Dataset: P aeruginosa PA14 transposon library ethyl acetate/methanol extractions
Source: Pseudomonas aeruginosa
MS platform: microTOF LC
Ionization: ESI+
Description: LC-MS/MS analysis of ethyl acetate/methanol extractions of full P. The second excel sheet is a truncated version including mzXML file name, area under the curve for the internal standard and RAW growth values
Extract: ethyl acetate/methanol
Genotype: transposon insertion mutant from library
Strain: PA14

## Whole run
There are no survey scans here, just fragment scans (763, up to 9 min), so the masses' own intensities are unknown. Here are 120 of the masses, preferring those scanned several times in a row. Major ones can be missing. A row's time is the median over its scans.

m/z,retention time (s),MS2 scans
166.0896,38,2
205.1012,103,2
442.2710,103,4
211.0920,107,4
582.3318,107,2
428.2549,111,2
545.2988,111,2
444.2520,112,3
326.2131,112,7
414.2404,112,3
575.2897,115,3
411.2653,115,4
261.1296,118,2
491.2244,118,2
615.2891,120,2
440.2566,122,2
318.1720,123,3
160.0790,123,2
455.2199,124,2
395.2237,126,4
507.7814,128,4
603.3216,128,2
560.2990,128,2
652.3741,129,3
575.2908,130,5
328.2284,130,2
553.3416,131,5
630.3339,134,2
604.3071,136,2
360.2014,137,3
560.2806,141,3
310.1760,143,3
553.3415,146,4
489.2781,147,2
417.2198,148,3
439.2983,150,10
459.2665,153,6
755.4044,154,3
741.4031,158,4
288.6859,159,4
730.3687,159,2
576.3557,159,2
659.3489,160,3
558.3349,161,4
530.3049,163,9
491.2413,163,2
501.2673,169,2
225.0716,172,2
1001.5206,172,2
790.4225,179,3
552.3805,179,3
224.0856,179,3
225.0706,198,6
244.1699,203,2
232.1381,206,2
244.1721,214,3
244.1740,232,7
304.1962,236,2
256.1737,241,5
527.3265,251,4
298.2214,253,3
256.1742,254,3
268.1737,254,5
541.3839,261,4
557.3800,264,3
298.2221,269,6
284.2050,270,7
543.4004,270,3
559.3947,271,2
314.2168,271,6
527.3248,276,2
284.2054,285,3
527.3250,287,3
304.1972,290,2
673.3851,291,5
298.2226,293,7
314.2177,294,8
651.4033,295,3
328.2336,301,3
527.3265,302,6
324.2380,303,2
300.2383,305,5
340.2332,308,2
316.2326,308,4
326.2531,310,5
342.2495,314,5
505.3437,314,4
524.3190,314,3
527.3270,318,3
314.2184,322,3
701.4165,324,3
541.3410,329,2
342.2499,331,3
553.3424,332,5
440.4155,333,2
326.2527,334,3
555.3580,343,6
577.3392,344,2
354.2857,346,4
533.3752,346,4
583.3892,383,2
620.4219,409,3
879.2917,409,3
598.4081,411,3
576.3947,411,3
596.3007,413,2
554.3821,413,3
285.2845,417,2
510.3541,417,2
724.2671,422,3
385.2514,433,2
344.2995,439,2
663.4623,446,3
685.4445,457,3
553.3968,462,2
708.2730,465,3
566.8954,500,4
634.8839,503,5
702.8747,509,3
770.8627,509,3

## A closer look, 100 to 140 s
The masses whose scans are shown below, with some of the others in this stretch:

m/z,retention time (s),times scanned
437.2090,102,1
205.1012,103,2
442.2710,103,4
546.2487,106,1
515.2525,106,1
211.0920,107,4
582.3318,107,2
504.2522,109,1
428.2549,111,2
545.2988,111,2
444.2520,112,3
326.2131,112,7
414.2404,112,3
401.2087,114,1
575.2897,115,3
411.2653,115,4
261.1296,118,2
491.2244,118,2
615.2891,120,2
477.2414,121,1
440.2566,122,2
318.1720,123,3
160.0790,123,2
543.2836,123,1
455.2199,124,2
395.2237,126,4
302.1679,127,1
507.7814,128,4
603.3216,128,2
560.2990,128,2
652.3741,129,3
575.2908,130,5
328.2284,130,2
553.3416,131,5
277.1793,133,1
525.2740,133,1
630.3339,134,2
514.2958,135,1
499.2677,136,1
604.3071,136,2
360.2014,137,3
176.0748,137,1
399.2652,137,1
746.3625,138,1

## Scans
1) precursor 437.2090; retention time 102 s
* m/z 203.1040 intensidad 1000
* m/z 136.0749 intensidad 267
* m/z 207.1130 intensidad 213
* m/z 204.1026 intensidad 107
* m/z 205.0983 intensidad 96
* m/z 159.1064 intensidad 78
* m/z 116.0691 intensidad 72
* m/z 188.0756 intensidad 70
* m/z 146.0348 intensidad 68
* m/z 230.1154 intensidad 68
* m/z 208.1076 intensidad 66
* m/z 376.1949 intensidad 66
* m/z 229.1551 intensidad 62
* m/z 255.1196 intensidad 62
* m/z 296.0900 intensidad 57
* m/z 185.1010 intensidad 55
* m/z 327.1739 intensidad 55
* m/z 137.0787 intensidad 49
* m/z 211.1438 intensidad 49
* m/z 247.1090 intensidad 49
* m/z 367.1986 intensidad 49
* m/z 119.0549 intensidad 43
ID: Likely formula C20H28N4O7 ([M+H]+, ion C20H29N4O7+). This scan alone may not settle the call.
Peak assignments: 367.1986: C17H27N4O5+ | 327.1739: C19H23N2O3+ | 229.1551: C11H21N2O3+ | 211.1438: C11H19N2O2+ | 208.1076: C10H14N3O2+ | 207.1130: C11H15N2O2+ | 205.0983: C11H13N2O2+ | 204.1026: C12H14NO2+ | 203.1040: C8H15N2O4+ | 146.0348: C7H4N3O+ | 136.0749: C8H10NO+
Ranked candidates for C20H28N4O7 [M+H]+: CC(NC(=O)C(N)Cc1ccc(O)cc1)C(=O)N1CCCC1C(=O)NC(CO)C(=O)O (in silico) (7%) | CC(N)C(=O)NC(Cc1ccc(O)cc1)C(=O)N1CCCC1C(=O)NC(CO)C(=O)O (in silico) (5%) | something else (88%)

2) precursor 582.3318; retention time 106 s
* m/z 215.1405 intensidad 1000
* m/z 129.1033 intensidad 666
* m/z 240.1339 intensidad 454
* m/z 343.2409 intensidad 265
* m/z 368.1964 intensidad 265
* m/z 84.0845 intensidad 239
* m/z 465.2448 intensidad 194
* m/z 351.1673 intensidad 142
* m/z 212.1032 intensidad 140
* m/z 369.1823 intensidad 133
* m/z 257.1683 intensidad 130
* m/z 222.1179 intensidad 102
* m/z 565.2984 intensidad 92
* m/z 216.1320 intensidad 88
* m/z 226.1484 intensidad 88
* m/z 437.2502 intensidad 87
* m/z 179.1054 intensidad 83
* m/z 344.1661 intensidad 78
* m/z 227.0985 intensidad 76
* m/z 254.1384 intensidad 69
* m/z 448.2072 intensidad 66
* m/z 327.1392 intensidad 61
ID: Likely formula C26H43N7O8 ([M+H]+, ion C26H44N7O8+). This scan alone may not settle the call.
Peak assignments: 565.2984: C26H41N6O8+ | 448.2072: C22H30N3O7+ | 368.1964: C16H26N5O5+ | 351.1673: C16H23N4O5+ | 343.2409: C21H31N2O2+ | 327.1392: C12H19N6O5+ | 240.1339: C11H18N3O3+ | 227.0985: C5H15N4O6+ | 226.1484: C6H20N5O4+ | 222.1179: C6H16N5O4+ | 212.1032: C9H14N3O3+ | 129.1033: C6H13N2O+
Ranked candidates for C26H43N7O8 [M+H]+: CC(C)C(NC(=O)C1CCCN1C(=O)C(CCCCN)NC(=O)C(CCC(N)=O)NC(=O)C1CCC(=O)N1)C(=O)O (in silico) (12%) | something else (88%)

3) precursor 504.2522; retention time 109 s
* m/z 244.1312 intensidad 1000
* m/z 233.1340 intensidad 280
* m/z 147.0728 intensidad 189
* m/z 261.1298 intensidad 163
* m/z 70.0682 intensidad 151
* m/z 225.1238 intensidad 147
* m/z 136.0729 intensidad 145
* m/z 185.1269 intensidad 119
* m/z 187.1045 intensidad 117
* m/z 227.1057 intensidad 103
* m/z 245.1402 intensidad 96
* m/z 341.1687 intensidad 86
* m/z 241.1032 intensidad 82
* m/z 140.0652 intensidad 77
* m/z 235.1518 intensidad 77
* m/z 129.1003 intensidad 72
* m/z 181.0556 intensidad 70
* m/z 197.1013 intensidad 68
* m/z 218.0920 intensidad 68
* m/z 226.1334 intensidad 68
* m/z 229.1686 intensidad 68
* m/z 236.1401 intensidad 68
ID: Ion formula probably C24H34N5O7+. This scan alone may not settle the call.
Peak assignments: 261.1298: C19H17O+ | 236.1401: C12H18N3O2+ | 235.1518: C11H23O5+ | 233.1340: C18H17+ | 227.1057: C15H15O2+ | 226.1334: C14H16N3+ | 225.1238: C11H17N2O3+ | 218.0920: C11H12N3O2+
Ranked candidates for C24H33N5O7 [M+H]+: NC(=O)CCC(NC(=O)C1CCCN1C(=O)C(Cc1ccc(O)cc1)NC(=O)C1CCCN1)C(=O)O (in silico) (14%) | something else (86%)

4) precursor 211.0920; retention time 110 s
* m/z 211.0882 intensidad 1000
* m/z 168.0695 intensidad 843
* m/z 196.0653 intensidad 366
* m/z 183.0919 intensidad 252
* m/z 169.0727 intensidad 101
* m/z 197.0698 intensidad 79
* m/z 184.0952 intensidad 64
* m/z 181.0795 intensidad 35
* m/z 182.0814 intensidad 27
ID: Ion formula probably C10H15N2OS+. This ion alone may not settle the call.

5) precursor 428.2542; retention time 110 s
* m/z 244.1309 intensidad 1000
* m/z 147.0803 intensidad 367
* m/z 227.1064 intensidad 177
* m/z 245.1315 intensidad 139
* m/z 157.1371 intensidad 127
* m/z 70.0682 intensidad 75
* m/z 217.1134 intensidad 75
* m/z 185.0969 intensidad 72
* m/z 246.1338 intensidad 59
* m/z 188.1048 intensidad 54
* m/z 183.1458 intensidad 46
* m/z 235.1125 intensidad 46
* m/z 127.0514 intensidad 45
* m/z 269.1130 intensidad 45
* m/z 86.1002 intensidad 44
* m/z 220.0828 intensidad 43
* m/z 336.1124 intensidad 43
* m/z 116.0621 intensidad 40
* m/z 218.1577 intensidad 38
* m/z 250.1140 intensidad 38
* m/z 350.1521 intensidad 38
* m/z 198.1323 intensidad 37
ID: Ion formula probably C19H34N5O6+.
Peak assignments: 269.1130: C12H17N2O5+ | 244.1309: C10H18N3O4+ | 227.1064: C15H15O2+ | 185.0969: C13H13O+ | 147.0803: C10H11O+ | 127.0514: C5H7N2O2+
Ranked candidates for C19H33N5O6 [M+H]+: CCC(C)C(NC(=O)C(C)N)C(=O)N1CCCC1C(=O)NC(CCC(N)=O)C(=O)O (in silico) (9%) | CC(C)CC(NC(=O)C(C)N)C(=O)N1CCCC1C(=O)NC(CCC(N)=O)C(=O)O (in silico) (4%) | something else (87%)

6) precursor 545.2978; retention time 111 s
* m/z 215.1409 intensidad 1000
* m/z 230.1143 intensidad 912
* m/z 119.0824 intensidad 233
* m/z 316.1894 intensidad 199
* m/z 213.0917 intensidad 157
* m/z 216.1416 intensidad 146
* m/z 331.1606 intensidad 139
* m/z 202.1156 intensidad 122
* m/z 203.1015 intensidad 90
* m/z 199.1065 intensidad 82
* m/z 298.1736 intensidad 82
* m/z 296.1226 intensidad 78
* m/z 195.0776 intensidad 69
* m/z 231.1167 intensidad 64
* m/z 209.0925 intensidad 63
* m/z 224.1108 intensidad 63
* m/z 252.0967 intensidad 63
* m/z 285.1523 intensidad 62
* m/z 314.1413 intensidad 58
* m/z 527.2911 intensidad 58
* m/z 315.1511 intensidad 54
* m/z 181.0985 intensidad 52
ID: Likely formula C23H40N6O9 ([M+H]+, ion C23H41N6O9+). This scan alone may not settle the call.
Peak assignments: 315.1511: C9H23N4O8+ | 314.1413: C11H24NO9+ | 230.1143: C9H16N3O4+ | 224.1108: C8H18NO6+ | 209.0925: C10H13N2O3+ | 199.1065: C9H15N2O3+ | 195.0776: C9H11N2O3+ | 181.0985: C9H13N2O2+ | 119.0824: C4H11N2O2+
Ranked candidates for C23H40N6O9 [M+H]+: CC(C)C(NC(=O)C1CCCN1C(=O)C(NC(=O)C(CCC(N)=O)NC(=O)C(N)C(C)O)C(C)O)C(=O)O (in silico) (14%) | something else (86%)

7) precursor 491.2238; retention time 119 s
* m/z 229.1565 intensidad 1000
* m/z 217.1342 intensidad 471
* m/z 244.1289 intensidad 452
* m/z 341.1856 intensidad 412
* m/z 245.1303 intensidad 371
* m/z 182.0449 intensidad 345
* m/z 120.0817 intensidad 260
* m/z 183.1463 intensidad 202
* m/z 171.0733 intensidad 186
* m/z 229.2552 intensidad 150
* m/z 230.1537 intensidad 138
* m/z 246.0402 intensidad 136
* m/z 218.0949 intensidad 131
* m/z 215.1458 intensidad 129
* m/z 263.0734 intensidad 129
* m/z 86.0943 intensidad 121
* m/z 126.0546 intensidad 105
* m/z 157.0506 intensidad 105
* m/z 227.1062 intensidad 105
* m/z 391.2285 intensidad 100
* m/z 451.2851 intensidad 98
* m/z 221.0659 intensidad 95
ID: Ion formula probably C20H35N4O8S+. This scan alone may not settle the call.
Peak assignments: 244.1289: C10H18N3O4+ | 230.1537: C15H20NO+ | 217.1342: C13H17N2O+ | 215.1458: C12H23OS+ | 182.0449: C8H8NO4+ | 126.0546: C6H8NO2+ | 120.0817: C8H10N+

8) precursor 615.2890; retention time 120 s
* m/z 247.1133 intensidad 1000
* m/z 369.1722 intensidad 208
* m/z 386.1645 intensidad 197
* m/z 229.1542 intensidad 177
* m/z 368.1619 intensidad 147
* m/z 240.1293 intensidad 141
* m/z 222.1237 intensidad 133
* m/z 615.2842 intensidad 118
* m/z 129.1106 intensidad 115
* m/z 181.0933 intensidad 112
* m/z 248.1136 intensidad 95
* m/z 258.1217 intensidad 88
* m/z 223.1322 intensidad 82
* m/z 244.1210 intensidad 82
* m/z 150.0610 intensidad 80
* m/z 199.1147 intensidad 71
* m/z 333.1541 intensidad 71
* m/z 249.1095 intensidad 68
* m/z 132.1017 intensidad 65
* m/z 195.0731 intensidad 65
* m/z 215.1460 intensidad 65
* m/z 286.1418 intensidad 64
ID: Likely formula C26H42N6O9S ([M+H]+, ion C26H43N6O9S+). This scan alone may not settle the call.
Peak assignments: 615.2842: precursor | 229.1542: C11H21N2O3+ | 222.1237: C11H16N3O2+ | 215.1460: C12H23OS+ | 195.0731: C4H11N4O5+ | 181.0933: C4H13N4O4+ | 132.1017: C6H14NO2+
Ranked candidates for C26H42N6O9S [M+H]+: CSCCC(NC(=O)C1CCCN1C(=O)C(CCC(=O)O)NC(=O)C(CCCCN)NC(=O)C1CCC(=O)N1)C(=O)O (in silico) (17%) | something else (83%)

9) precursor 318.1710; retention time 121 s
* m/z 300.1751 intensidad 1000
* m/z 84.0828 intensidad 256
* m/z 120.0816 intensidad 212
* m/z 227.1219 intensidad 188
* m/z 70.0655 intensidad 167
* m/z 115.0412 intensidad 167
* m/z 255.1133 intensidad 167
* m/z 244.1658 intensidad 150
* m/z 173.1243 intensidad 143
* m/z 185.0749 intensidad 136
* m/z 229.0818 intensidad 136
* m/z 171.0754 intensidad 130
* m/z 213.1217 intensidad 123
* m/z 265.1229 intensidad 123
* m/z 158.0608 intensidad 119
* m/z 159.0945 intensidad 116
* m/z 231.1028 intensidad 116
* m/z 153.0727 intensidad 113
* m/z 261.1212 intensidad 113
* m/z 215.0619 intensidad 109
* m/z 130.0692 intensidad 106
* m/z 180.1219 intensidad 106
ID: Ion formula probably C18H24NO4+. This scan alone may not settle the call. Much of the strong signal is not assigned to this ion.

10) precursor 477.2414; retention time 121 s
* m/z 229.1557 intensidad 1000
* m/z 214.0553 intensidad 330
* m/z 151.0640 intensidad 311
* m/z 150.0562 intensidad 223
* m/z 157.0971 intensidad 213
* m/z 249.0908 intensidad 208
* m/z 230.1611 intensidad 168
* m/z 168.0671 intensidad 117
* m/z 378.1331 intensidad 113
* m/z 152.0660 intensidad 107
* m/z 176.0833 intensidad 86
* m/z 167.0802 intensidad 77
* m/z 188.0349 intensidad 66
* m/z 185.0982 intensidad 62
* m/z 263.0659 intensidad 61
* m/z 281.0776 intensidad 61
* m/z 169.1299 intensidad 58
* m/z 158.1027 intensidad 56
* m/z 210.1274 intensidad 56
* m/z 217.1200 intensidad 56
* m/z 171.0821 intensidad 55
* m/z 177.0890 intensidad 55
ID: Likely formula C20H36N4O7S ([M+H]+, ion C20H37N4O7S+). This scan alone may not settle the call.
Peak assignments: 378.1331: C14H24N3O7S+ | 281.0776: C9H17N2O6S+ | 263.0659: C4H15N4O7S+ | 229.1557: C11H21N2O3+ | 167.0802: C8H11N2O2+ | 157.0971: C7H13N2O2+ | 150.0562: C8H8NO2+
Ranked candidates for C20H36N4O7S [M+H]+: CCC(C)C(NC(=O)C1CCCN1C(=O)C(CCS(C)=O)NC(=O)C(N)C(C)O)C(=O)O (in silico) (7%) | CC(C)CC(NC(=O)C1CCCN1C(=O)C(CCS(C)=O)NC(=O)C(N)C(C)O)C(=O)O (in silico) (3%) | something else (90%)

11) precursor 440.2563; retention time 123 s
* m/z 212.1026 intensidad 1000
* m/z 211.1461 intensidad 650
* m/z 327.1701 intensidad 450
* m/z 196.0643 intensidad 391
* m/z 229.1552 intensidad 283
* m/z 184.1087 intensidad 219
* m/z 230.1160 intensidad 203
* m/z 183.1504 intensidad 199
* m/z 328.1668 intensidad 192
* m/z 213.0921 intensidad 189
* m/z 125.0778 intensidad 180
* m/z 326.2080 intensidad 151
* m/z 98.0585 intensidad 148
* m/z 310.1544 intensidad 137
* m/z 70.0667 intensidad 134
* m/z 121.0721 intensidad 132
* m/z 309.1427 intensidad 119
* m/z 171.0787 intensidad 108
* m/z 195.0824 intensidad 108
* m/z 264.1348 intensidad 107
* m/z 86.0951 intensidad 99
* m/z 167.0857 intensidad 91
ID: Likely formula C20H33N5O6 ([M+H]+, ion C20H34N5O6+). This scan alone may not settle the call.
Peak assignments: 328.1668: C18H22N3O3+ | 326.2080: C16H28N3O4+ | 309.1427: C15H21N2O5+ | 264.1348: C13H18N3O3+ | 229.1552: C11H21N2O3+ | 213.0921: C14H13O2+ | 212.1026: C9H14N3O3+ | 195.0824: C14H11O+ | 184.1087: C8H14N3O2+ | 183.1504: C10H19N2O+ | 167.0857: C13H11+ | 86.0951: C5H12N+ | 70.0667: C4H8N+

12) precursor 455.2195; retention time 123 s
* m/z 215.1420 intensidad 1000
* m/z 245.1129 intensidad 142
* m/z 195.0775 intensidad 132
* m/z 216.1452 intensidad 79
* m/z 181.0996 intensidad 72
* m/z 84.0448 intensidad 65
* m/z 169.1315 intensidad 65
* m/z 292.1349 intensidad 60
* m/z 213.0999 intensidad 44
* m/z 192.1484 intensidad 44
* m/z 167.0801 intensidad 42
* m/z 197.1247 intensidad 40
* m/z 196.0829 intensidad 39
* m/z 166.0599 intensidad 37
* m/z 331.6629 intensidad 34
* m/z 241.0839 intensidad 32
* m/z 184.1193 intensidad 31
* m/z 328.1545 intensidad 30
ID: Likely formula C20H30N4O8 ([M+H]+, ion C20H31N4O8+). This scan alone may not settle the call.
Peak assignments: 292.1349: C19H18NO2+ | 245.1129: C10H17N2O5+ | 215.1420: C15H19O+ | 197.1247: C5H17N4O4+ | 195.0775: C9H11N2O3+ | 192.1484: C11H18N3+ | 181.0996: C14H13+ | 169.1315: C9H17N2O+ | 167.0801: C8H11N2O2+ | 84.0448: C4H6NO+
Ranked candidates for C20H30N4O8 [M+H]+: CC(C)C(NC(=O)C1CCCN1C(=O)C(CCC(=O)O)NC(=O)C1CCC(=O)N1)C(=O)O (in silico) (14%) | something else (86%)

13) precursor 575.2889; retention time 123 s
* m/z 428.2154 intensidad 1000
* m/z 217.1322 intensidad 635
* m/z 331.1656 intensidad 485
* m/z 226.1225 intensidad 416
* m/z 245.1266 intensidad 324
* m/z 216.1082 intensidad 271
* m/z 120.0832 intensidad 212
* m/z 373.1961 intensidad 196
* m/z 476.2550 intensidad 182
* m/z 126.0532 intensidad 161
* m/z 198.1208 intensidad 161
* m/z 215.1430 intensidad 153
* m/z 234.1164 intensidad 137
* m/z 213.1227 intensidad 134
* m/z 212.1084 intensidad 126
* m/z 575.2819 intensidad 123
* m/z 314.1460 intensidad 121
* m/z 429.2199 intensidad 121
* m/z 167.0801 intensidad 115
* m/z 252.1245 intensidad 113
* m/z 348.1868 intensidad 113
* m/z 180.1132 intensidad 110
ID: [M+H]+ of C27H38N6O8; a weak lead is NC(=O)CCC(NC(=O)C1CCCN1C(=O)C1CCCN1C(=O)C(N)Cc1ccccc1)C(=O)NC(CO)C(=O)O or something close to it. Likely class: Polypeptides. This scan alone may not settle the call.
Peak assignments: 575.2819: precursor | 476.2550: C23H34N5O6+ | 348.1868: C13H26N5O6+ | 314.1460: C12H20N5O5+ | 226.1225: C15H16NO+ | 217.1322: C13H17N2O+ | 216.1082: C7H14N5O3+ | 215.1430: C15H19O+ | 213.1227: C10H17N2O3+ | 212.1084: C14H14NO+ | 180.1132: C9H14N3O+

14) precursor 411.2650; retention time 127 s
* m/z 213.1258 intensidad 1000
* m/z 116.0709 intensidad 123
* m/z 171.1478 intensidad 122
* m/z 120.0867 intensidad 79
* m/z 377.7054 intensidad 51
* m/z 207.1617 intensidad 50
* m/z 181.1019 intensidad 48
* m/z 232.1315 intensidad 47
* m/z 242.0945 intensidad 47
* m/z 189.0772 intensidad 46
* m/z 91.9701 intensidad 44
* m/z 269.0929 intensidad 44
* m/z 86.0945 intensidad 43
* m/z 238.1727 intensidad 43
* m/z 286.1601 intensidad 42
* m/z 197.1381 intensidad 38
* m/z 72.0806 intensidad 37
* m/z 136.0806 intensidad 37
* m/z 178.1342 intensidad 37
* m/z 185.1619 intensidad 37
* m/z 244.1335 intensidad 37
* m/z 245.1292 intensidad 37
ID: [M+H]+ of C20H34N4O5; a weak lead is CC(C)C(N)C(=O)NC(C(=O)N1CCCC1C(=O)N1CCCC1C(=O)O)C(C)C or something close to it. This scan alone may not settle the call.
Peak assignments: 181.1019: C14H13+ | 171.1478: C9H19N2O+ | 116.0709: C5H10NO2+ | 86.0945: C5H12N+

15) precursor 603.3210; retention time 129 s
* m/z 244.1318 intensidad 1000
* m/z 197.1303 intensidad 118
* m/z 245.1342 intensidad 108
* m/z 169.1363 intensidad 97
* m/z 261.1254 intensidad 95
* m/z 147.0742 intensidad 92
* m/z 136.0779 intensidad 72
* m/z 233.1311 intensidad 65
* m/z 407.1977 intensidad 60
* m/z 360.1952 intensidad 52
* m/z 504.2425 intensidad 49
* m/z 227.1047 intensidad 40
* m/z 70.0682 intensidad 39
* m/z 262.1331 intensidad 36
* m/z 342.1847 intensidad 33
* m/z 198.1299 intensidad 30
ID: Likely CC(C)C(N)C(=O)N1CCCC1C(=O)NC(Cc1ccc(O)cc1)C(=O)N1CCCC1C(=O)NC(CCC(N)=O)C(=O)O or a close isomer (C29H42N6O8, [M+H]+). Likely class: Polypeptides.
Peak assignments: 504.2425: C24H34N5O7+ | 407.1977: C24H27N2O4+

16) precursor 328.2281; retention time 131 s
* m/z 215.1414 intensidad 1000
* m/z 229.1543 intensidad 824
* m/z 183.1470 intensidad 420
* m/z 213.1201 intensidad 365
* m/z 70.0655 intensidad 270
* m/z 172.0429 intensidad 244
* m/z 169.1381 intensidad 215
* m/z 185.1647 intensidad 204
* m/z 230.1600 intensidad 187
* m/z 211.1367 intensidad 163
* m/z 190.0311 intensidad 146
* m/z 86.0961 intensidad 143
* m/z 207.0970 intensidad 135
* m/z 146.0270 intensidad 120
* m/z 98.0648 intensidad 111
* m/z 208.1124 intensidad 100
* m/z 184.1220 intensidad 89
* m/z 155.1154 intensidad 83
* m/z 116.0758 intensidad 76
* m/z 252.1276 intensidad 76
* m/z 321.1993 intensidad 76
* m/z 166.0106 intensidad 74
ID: Ion formula probably C21H30NO2+. The call may need more than this one scan. Much of the strong signal is not assigned to this ion.

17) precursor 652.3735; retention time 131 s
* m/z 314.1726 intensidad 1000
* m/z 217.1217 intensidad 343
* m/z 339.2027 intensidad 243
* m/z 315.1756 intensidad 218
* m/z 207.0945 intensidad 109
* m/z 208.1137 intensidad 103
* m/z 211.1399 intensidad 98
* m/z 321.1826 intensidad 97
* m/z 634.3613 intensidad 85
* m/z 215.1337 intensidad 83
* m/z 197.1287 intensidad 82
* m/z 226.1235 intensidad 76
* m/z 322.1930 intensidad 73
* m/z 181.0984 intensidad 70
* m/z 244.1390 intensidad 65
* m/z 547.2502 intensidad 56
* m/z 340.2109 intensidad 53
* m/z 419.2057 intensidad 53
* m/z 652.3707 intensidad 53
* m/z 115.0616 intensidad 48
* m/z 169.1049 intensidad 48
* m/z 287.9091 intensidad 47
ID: Likely formula C30H49N7O9 ([M+H]+, ion C30H50N7O9+). Likely class: Polypeptides. This scan alone may not settle the call.
Peak assignments: 652.3707: precursor | 634.3613: C30H48N7O8+ | 322.1930: C20H24N3O+ | 211.1399: C6H19N4O4+ | 197.1287: C10H17N2O2+ | 181.0984: C9H13N2O2+
Ranked candidates for C30H49N7O9 [M+H]+: CC(C)CC(NC(=O)C1CCCN1C(=O)C(N)CCC(N)=O)C(=O)N1CCCC1C(=O)N1CCCC1C(=O)NC(C(=O)O)C(C)O (in silico) (11%) | something else (89%)

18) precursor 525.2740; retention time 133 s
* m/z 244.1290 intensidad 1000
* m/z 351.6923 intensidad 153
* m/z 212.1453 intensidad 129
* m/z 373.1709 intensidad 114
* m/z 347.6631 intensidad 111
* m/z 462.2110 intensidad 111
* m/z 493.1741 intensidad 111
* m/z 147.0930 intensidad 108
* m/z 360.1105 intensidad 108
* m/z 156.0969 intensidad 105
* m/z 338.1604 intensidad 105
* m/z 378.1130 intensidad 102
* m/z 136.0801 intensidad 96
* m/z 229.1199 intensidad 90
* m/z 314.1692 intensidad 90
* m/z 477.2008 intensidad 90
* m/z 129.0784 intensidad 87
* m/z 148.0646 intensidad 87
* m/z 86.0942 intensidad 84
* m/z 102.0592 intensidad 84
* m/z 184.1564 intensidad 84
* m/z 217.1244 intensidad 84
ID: Ion formula probably C23H37N6O8+. This scan alone may not settle the call.
Peak assignments: 373.1709: C15H25N4O7+ | 338.1604: C17H24NO6+ | 244.1290: C10H18N3O4+ | 217.1244: C14H17O2+ | 212.1453: C15H18N+ | 184.1564: C8H18N5+ | 147.0930: C9H11N2+

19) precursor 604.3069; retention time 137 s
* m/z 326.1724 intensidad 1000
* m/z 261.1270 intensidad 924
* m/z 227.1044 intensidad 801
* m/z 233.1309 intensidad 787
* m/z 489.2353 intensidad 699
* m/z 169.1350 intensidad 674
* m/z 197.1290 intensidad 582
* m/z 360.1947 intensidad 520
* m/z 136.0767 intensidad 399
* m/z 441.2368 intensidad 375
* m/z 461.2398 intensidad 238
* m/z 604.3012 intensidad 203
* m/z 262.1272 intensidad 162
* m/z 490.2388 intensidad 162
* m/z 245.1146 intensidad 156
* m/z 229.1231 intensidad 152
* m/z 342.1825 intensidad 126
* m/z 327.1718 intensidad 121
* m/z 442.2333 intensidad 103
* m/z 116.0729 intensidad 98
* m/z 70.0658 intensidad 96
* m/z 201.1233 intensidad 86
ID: Likely beta-casochemotide-1, CC(C)C(NC(=O)C1CCCN1C(=O)C(N)Cc1ccc(O)cc1)C(=O)NC(CCC(=O)O)C(=O)N1CCCC1C(=O)O or a close isomer (C29H41N5O9, [M+H]+). Likely class: Polypeptides.
Peak assignments: 604.3012: precursor | 489.2353: C24H33N4O7+ | 342.1825: C19H24N3O3+ | 261.1270: C19H17O+ | 229.1231: C15H17O2+ | 201.1233: C9H17N2O3+ | 197.1290: C10H17N2O2+ | 169.1350: C9H17N2O+ | 136.0767: C8H10NO+ | 70.0658: C4H8N+

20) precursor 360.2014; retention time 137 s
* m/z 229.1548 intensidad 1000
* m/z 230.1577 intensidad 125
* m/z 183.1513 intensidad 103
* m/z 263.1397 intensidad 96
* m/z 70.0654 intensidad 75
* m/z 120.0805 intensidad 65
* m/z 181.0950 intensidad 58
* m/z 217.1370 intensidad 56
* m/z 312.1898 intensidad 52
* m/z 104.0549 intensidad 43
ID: Ion formula probably C17H30NO7+. The call may need more than this one scan. Much of the strong signal is not assigned to this ion.

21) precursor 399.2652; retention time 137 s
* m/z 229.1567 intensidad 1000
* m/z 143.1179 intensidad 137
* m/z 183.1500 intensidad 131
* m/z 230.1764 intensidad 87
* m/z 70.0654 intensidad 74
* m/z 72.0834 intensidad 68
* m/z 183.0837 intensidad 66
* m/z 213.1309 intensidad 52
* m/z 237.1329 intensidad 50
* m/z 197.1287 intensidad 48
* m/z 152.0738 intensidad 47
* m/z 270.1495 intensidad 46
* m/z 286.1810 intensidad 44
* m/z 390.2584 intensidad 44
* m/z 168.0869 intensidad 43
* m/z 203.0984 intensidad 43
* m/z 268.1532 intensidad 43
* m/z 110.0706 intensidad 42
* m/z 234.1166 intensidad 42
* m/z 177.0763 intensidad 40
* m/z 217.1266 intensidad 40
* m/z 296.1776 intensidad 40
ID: Likely formula C19H34N4O5 ([M+H]+, ion C19H35N4O5+). This scan alone may not settle the call.
Peak assignments: 296.1776: C18H22N3O+ | 286.1810: C18H24NO2+ | 270.1495: C17H20NO2+ | 268.1532: C14H22NO4+ | 237.1329: C11H17N4O2+ | 230.1764: C12H24NO3+ | 197.1287: C10H17N2O2+ | 183.1500: C10H19N2O+ | 168.0869: C5H14NO5+ | 143.1179: C7H15N2O+ | 110.0706: C5H8N3+ | 70.0654: C4H8N+
Ranked candidates for C19H34N4O5 [M+H]+: CCC(C)C(NC(=O)C1CCCN1C(=O)C(NC(=O)C(C)N)C(C)C)C(=O)O (10%) | CCC(C)C(NC(=O)C1CCCN1C(=O)C(NC(=O)CN)C(C)CC)C(=O)O (in silico) (3%) | something else (87%)

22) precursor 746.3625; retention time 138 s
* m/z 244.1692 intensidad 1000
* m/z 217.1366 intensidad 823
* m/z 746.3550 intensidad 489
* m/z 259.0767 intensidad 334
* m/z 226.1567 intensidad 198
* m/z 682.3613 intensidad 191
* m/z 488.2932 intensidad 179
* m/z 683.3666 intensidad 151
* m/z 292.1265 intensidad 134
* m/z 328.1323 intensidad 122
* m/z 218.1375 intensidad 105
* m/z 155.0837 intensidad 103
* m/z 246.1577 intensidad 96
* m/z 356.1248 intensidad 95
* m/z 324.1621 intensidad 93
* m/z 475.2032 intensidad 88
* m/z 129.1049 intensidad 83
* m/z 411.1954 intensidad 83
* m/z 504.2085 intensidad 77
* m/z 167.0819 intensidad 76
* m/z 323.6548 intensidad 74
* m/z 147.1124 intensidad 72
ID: Likely formula C35H51N7O9S ([M+H]+, ion C35H52N7O9S+). Likely class: Polypeptides.
Peak assignments: 746.3550: precursor | 244.1692: C16H22NO+ | 217.1366: C10H21N2OS+ | 167.0819: C8H11N2O2+ | 155.0837: C12H11+ | 147.1124: C6H15N2O2+
Ranked candidates for C35H51N7O9S [M+H]+: CS(=O)CCC(NC(=O)C1CCC(=O)N1)C(=O)N1CCCC1C(=O)NC(Cc1ccccc1)C(=O)N1CCCC1C(=O)NC(CCCCN)C(=O)O (in silico) (19%) | something else (81%)

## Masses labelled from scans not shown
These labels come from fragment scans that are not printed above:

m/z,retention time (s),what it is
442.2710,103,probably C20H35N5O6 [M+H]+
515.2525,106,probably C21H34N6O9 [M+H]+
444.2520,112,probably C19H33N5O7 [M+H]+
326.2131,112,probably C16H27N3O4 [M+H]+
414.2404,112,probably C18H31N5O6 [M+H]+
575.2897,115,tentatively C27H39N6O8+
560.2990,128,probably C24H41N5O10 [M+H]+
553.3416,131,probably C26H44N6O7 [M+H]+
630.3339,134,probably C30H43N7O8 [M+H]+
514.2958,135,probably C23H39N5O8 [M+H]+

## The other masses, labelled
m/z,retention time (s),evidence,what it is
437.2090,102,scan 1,probably C20H28N4O7 [M+H]+
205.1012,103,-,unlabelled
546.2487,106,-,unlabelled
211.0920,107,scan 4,tentatively C10H15N2OS+
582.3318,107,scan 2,probably C26H43N7O8 [M+H]+
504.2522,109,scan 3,tentatively C24H34N5O7+
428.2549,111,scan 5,tentatively C19H34N5O6+
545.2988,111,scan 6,probably C23H40N6O9 [M+H]+
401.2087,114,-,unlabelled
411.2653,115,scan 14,"tentatively CC(C)C(N)C(=O)NC(C(=O)N1CCCC1C(=O)N1CCCC1C(=O)O)C(C)C or an isomer, C20H34N4O5 [M+H]+"
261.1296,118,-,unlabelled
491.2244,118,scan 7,tentatively C20H35N4O8S+
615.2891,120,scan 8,probably C26H42N6O9S [M+H]+
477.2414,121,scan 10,probably C20H36N4O7S [M+H]+
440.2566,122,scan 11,probably C20H33N5O6 [M+H]+
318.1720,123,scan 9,tentatively C18H24NO4+ (the spectrum may be mixed)
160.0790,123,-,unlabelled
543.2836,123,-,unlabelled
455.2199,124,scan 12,probably C20H30N4O8 [M+H]+
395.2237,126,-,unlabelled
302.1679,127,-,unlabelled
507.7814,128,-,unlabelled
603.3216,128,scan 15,"likely CC(C)C(N)C(=O)N1CCCC1C(=O)NC(Cc1ccc(O)cc1)C(=O)N1CCCC1C(=O)NC(CCC(N)=O)C(=O)O or an isomer, C29H42N6O8 [M+H]+"
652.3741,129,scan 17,probably C30H49N7O9 [M+H]+
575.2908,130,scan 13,"tentatively NC(=O)CCC(NC(=O)C1CCCN1C(=O)C1CCCN1C(=O)C(N)Cc1ccccc1)C(=O)NC(CO)C(=O)O or an isomer, C27H38N6O8 [M+H]+"
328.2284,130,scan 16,tentatively C21H30NO2+ (the spectrum may be mixed)
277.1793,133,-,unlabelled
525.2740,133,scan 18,tentatively C23H37N6O8+
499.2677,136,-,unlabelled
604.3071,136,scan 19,"likely beta-casochemotide-1 or an isomer, C29H41N5O9 [M+H]+"
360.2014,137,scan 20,tentatively C17H30NO7+ (the spectrum may be mixed)
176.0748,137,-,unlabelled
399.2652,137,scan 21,probably C19H34N4O5 [M+H]+
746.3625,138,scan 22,probably C35H51N7O9S [M+H]+